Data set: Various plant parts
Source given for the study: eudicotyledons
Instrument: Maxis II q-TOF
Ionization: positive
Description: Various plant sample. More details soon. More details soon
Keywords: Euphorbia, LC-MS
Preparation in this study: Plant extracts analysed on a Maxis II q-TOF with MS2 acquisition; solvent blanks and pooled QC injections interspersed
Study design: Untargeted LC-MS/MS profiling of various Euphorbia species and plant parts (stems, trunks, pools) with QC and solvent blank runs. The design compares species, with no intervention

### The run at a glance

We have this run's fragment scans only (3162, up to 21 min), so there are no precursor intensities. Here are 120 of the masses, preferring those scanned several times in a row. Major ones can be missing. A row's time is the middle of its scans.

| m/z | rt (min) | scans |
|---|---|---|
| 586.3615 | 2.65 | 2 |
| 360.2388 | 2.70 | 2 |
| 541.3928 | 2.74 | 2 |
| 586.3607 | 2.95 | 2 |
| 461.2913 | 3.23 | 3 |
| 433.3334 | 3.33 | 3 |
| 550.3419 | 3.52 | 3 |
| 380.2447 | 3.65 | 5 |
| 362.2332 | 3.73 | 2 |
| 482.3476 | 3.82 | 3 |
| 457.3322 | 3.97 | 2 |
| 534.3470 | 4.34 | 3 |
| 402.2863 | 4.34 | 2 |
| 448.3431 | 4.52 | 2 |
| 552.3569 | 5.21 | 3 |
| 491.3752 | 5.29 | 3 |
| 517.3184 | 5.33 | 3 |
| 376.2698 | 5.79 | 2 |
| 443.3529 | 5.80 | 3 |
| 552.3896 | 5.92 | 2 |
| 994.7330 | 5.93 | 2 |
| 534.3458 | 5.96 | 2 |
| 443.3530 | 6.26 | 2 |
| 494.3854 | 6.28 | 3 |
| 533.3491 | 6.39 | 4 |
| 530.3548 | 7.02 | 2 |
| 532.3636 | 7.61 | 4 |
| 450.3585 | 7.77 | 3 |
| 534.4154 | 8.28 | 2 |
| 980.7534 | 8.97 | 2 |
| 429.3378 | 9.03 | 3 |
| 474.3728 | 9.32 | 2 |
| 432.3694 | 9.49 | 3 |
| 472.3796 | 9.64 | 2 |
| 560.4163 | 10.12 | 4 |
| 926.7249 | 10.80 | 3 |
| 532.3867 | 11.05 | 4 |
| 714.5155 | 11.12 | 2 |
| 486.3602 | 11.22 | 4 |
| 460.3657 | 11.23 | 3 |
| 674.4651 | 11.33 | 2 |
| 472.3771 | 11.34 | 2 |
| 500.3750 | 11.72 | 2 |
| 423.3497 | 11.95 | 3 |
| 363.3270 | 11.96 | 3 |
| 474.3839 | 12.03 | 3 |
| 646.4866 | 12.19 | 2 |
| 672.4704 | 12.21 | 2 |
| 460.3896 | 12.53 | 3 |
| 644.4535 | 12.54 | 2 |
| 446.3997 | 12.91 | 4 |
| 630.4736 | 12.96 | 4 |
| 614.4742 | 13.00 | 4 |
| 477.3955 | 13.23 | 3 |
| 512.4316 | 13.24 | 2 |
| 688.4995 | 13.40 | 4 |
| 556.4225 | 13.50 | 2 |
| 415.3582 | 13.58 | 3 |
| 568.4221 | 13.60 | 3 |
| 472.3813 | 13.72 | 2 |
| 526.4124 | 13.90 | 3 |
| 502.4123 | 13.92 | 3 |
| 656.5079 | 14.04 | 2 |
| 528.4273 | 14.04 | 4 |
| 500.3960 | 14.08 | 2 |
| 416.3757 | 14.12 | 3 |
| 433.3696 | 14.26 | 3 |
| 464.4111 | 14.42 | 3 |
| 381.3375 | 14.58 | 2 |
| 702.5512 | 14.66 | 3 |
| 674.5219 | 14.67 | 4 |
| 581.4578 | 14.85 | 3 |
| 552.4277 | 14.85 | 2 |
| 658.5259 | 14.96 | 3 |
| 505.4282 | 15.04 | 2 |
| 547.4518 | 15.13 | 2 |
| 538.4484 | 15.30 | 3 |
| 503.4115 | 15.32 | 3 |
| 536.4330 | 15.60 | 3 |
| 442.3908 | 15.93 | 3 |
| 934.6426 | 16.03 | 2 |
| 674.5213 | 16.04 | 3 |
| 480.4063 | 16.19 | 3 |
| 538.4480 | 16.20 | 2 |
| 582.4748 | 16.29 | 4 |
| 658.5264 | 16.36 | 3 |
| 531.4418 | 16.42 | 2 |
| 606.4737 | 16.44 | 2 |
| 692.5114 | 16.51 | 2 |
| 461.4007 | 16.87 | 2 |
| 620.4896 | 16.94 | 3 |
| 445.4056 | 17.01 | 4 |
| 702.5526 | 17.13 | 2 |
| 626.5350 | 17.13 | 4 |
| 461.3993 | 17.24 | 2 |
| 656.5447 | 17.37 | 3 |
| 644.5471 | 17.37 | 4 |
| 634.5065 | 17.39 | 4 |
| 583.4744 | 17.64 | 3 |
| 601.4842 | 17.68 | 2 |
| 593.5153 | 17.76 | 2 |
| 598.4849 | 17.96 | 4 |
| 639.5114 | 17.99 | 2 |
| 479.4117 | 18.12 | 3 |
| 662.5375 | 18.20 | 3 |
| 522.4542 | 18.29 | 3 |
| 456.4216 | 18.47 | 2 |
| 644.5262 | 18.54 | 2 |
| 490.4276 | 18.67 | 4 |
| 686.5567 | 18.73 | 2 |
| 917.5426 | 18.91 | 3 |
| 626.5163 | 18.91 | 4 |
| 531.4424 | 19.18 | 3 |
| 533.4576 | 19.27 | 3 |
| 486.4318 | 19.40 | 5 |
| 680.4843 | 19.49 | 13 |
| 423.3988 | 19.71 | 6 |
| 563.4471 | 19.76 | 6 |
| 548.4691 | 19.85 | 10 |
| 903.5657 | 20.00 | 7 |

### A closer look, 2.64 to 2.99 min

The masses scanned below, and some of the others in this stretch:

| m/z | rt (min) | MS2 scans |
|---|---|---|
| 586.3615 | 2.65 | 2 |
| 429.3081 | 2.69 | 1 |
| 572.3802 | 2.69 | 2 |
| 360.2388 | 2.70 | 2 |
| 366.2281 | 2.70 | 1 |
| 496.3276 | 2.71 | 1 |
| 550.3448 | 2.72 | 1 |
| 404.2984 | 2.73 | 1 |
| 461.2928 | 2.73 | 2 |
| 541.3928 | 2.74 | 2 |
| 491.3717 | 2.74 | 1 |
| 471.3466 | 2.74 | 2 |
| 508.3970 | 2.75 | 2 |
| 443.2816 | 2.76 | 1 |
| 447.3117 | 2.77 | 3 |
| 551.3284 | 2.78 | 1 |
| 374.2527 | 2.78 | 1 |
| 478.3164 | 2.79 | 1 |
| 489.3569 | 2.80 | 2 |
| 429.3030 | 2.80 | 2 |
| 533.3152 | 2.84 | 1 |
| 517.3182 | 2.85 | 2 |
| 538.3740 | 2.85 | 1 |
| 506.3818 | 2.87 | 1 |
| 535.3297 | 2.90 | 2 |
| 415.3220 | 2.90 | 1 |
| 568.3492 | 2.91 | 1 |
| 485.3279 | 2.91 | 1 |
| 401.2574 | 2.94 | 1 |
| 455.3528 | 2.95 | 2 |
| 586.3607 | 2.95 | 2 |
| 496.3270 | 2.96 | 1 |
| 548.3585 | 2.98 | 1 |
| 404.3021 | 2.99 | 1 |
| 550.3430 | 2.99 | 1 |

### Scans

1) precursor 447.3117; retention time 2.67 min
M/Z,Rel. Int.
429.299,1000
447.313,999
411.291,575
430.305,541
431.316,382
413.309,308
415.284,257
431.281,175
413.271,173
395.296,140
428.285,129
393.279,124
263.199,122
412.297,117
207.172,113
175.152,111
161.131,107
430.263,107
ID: Ion formula C27H43O5+; adduct and structure open.
Annotated peaks: 447.313: C27H43O5+ (precursor); 431.281: C26H39O5+ (loss of CH4); 429.299: C27H41O4+ (loss of H2O); 415.284: C26H39O4+ (loss of CH4O); 413.271: C26H37O4+; 411.291: C27H39O3+ (loss of 2 H2O); 393.279: C27H37O2+ (loss of 3 H2O)

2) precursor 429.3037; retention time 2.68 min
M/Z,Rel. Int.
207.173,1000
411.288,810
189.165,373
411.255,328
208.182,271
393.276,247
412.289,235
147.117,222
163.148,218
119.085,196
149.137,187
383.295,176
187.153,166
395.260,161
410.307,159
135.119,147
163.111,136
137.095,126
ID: Fragments with one fitting formula: 119.085 C9H11+.

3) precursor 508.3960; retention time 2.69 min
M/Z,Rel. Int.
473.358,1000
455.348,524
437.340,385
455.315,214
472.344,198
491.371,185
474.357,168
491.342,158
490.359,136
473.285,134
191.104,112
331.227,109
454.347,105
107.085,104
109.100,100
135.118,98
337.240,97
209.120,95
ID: Precursor loses NH3 to 491.371, H2O + NH3 to 473.358.

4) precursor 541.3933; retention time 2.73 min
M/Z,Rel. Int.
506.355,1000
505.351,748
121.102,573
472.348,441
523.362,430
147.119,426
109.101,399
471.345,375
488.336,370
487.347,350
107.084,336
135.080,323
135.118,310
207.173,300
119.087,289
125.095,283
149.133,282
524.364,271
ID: Tentative composition C30H54NO7+. What was isolated is the M+1 isotope of that ion.

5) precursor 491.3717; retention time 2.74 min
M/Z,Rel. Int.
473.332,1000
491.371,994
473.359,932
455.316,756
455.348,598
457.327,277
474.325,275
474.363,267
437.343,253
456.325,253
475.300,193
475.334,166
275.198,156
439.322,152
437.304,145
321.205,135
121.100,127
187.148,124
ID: Precursor loses 3 H2O to 437.343.

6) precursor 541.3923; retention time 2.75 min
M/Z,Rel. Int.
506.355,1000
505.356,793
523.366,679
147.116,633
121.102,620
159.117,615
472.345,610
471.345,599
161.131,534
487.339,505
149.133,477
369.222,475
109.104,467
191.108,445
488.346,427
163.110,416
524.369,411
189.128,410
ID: Precursor loses NH3 to 524.369, H2O + NH3 to 506.355.

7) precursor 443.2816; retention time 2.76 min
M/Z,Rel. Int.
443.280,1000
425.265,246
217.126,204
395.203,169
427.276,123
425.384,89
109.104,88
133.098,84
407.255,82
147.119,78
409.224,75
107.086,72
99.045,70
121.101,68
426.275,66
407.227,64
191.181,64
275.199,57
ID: Tentative composition C27H39O5+.

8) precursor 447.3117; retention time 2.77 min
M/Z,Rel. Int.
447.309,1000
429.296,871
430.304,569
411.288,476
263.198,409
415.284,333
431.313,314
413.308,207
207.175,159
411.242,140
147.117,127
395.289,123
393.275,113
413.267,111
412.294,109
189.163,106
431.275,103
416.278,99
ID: No confident match or formula.

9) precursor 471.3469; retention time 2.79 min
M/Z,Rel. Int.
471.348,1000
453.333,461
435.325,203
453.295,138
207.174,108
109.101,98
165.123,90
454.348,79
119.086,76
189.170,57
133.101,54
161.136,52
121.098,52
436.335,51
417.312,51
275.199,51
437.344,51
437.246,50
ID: Ion formula C30H47O4+; adduct and structure open.

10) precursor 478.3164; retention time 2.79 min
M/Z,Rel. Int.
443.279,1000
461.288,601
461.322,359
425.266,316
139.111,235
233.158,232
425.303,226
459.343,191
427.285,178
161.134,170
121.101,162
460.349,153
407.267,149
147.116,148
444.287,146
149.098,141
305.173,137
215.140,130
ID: Tentative composition C27H44NO6+. A better scan would help confirm this.

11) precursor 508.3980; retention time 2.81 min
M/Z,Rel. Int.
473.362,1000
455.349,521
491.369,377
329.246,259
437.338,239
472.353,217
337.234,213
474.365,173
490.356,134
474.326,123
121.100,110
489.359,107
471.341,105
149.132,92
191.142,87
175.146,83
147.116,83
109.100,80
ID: Tentative composition C30H54NO5+. A better scan would help confirm this.

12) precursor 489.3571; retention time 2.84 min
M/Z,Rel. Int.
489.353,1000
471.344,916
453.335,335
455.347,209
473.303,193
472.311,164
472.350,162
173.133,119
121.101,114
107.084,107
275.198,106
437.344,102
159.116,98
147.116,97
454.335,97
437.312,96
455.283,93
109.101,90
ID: Precursor loses 2 H2O to 453.335. Fragments with one fitting formula: 173.133 C13H17+. Ranked ion formulas (unconfirmed): C25H49N2O7+, score 0.16; C28H50NaO5+, score 0.09.

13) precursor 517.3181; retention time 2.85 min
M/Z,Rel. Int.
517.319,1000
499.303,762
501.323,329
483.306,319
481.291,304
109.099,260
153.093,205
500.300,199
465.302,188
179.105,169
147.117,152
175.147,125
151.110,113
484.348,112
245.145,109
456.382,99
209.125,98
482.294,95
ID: Ion formula C30H45O7+; adduct and structure open.

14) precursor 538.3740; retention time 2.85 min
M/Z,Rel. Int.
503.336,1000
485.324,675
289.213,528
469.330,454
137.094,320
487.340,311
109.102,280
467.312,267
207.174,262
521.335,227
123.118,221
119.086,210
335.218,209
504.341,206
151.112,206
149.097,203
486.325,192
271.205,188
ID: Tentative composition C30H52NO7+. This ion alone may not settle the call.

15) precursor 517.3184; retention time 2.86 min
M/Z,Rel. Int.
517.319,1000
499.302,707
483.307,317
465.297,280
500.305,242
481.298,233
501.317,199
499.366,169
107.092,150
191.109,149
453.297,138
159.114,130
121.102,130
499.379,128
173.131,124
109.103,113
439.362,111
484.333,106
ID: Tentative composition C30H45O7+.

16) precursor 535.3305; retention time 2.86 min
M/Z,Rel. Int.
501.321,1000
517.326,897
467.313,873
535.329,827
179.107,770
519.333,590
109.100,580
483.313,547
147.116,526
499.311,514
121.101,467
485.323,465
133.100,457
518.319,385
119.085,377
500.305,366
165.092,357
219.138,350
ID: Tentative composition C30H47O8+. This ion alone may not settle the call.

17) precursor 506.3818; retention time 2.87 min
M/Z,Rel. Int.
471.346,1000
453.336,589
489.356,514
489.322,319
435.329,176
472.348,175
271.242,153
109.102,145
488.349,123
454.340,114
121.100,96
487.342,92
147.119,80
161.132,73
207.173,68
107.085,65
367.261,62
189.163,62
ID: Tentative composition C30H52NO5+.
Annotated peaks: 488.349: C30H48O5+•; 471.346: C30H47O4+ (loss of H2O + NH3); 453.336: C30H45O3+ (loss of 2 H2O + NH3); 435.329: C30H43O2+; 271.242: C20H31+; 109.102: C8H13+; 107.085: C8H11+

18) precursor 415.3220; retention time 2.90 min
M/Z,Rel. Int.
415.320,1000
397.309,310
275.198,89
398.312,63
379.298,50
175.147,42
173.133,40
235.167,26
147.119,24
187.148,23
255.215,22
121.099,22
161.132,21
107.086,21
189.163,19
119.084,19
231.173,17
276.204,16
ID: Ion formula C27H43O3+; adduct and structure open. This ion alone may not settle the call.
Annotated peaks: 415.320: C27H43O3+ (precursor); 397.309: C27H41O2+ (loss of H2O); 187.148: C14H19+; 173.133: C13H17+; 107.086: C8H11+

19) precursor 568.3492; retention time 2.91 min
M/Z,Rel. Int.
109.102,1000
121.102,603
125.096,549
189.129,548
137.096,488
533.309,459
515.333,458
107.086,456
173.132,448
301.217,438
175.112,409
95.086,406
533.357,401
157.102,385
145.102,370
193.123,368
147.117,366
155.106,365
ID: Tentative composition C30H50NO9+.
Annotated peaks: 301.217: C20H29O2+; 193.123: C12H17O2+; 189.129: C13H17O+; 175.112: C12H15O+; 173.132: C13H17+; 157.102: C12H13+; 155.106: C9H15O2+; 145.102: C11H13+; 137.096: C9H13O+; 125.096: C8H13O+; 109.102: C8H13+; 107.086: C8H11+; 95.086: C7H11+

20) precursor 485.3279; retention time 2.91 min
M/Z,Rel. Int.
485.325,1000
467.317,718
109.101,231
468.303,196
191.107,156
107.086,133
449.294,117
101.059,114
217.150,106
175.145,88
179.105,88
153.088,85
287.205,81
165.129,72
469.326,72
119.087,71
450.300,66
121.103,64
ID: Tentative composition C30H45O5+.
Annotated peaks: 485.325: C30H45O5+ (precursor); 467.317: C30H43O4+ (loss of H2O); 191.107: C12H15O2+; 165.129: C11H17O+; 109.101: C8H13+; 107.086: C8H11+; 101.059: C5H9O2+

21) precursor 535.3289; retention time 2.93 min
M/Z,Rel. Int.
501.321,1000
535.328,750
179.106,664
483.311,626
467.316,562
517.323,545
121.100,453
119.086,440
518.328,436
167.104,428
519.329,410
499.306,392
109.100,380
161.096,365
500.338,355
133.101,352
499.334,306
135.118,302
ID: Tentative composition C30H47O8+. This ion alone may not settle the call.

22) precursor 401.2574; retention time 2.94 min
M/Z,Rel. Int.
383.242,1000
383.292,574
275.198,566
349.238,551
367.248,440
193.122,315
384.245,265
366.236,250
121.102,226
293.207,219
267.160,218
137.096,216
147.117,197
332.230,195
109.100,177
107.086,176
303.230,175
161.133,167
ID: Fragments with one fitting formula: 107.086 C8H11+.

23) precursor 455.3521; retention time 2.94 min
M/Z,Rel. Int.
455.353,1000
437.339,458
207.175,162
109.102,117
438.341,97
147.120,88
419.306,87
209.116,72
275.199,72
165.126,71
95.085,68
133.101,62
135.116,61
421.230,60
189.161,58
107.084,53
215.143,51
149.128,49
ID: Ion formula C30H47O3+; adduct and structure open.

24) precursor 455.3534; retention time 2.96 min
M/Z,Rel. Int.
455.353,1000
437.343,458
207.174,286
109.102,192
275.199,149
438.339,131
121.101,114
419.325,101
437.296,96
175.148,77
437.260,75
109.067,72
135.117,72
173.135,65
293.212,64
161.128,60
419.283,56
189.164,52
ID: Ion formula C30H47O3+; adduct and structure open.
Annotated peaks: 455.353: C30H47O3+ (precursor); 437.343: C30H45O2+ (loss of H2O); 293.212: C18H29O3+; 207.174: C14H23O+; 189.164: C14H21+; 109.102: C8H13+

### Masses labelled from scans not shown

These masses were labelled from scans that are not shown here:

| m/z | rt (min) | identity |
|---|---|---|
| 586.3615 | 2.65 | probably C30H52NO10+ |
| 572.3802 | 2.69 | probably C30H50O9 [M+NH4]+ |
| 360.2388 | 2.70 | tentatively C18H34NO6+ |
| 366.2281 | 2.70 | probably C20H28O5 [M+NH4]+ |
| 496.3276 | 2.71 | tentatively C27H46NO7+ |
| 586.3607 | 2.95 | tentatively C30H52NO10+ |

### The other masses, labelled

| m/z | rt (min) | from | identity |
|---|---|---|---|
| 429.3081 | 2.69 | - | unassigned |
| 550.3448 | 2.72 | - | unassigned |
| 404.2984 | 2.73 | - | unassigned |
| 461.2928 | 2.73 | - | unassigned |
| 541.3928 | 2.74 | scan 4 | perhaps an isotope peak of C30H54NO7+ |
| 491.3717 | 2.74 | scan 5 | unassigned |
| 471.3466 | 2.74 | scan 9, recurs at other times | probably C30H47O4+ (perhaps background, or a peak's tail) |
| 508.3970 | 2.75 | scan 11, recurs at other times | tentatively C30H54NO5+ (perhaps background, or a peak's tail) |
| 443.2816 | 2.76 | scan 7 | tentatively C27H39O5+ |
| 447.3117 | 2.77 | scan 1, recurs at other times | C27H43O5+ (perhaps background, or a peak's tail) |
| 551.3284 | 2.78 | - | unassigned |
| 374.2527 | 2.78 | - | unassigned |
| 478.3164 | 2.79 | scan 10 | tentatively C27H44NO6+ |
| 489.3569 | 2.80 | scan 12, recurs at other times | unassigned (perhaps background, or a peak's tail) |
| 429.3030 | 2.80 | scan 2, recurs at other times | unassigned (perhaps background, or a peak's tail) |
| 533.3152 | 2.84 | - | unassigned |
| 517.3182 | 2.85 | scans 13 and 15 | probably C30H45O7+ |
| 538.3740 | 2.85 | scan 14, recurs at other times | tentatively C30H52NO7+ (perhaps background, or a peak's tail) |
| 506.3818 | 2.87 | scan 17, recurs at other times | tentatively C30H52NO5+ (perhaps background, or a peak's tail) |
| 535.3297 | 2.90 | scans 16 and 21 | tentatively C30H47O8+ |
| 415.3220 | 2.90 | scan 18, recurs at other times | probably C27H43O3+ (perhaps background, or a peak's tail) |
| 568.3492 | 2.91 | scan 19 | tentatively C30H50NO9+ |
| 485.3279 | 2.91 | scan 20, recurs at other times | tentatively C30H45O5+ (perhaps background, or a peak's tail) |
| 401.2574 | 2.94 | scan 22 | unassigned |
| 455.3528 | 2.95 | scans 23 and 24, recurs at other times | probably C30H47O3+ (perhaps background, or a peak's tail) |
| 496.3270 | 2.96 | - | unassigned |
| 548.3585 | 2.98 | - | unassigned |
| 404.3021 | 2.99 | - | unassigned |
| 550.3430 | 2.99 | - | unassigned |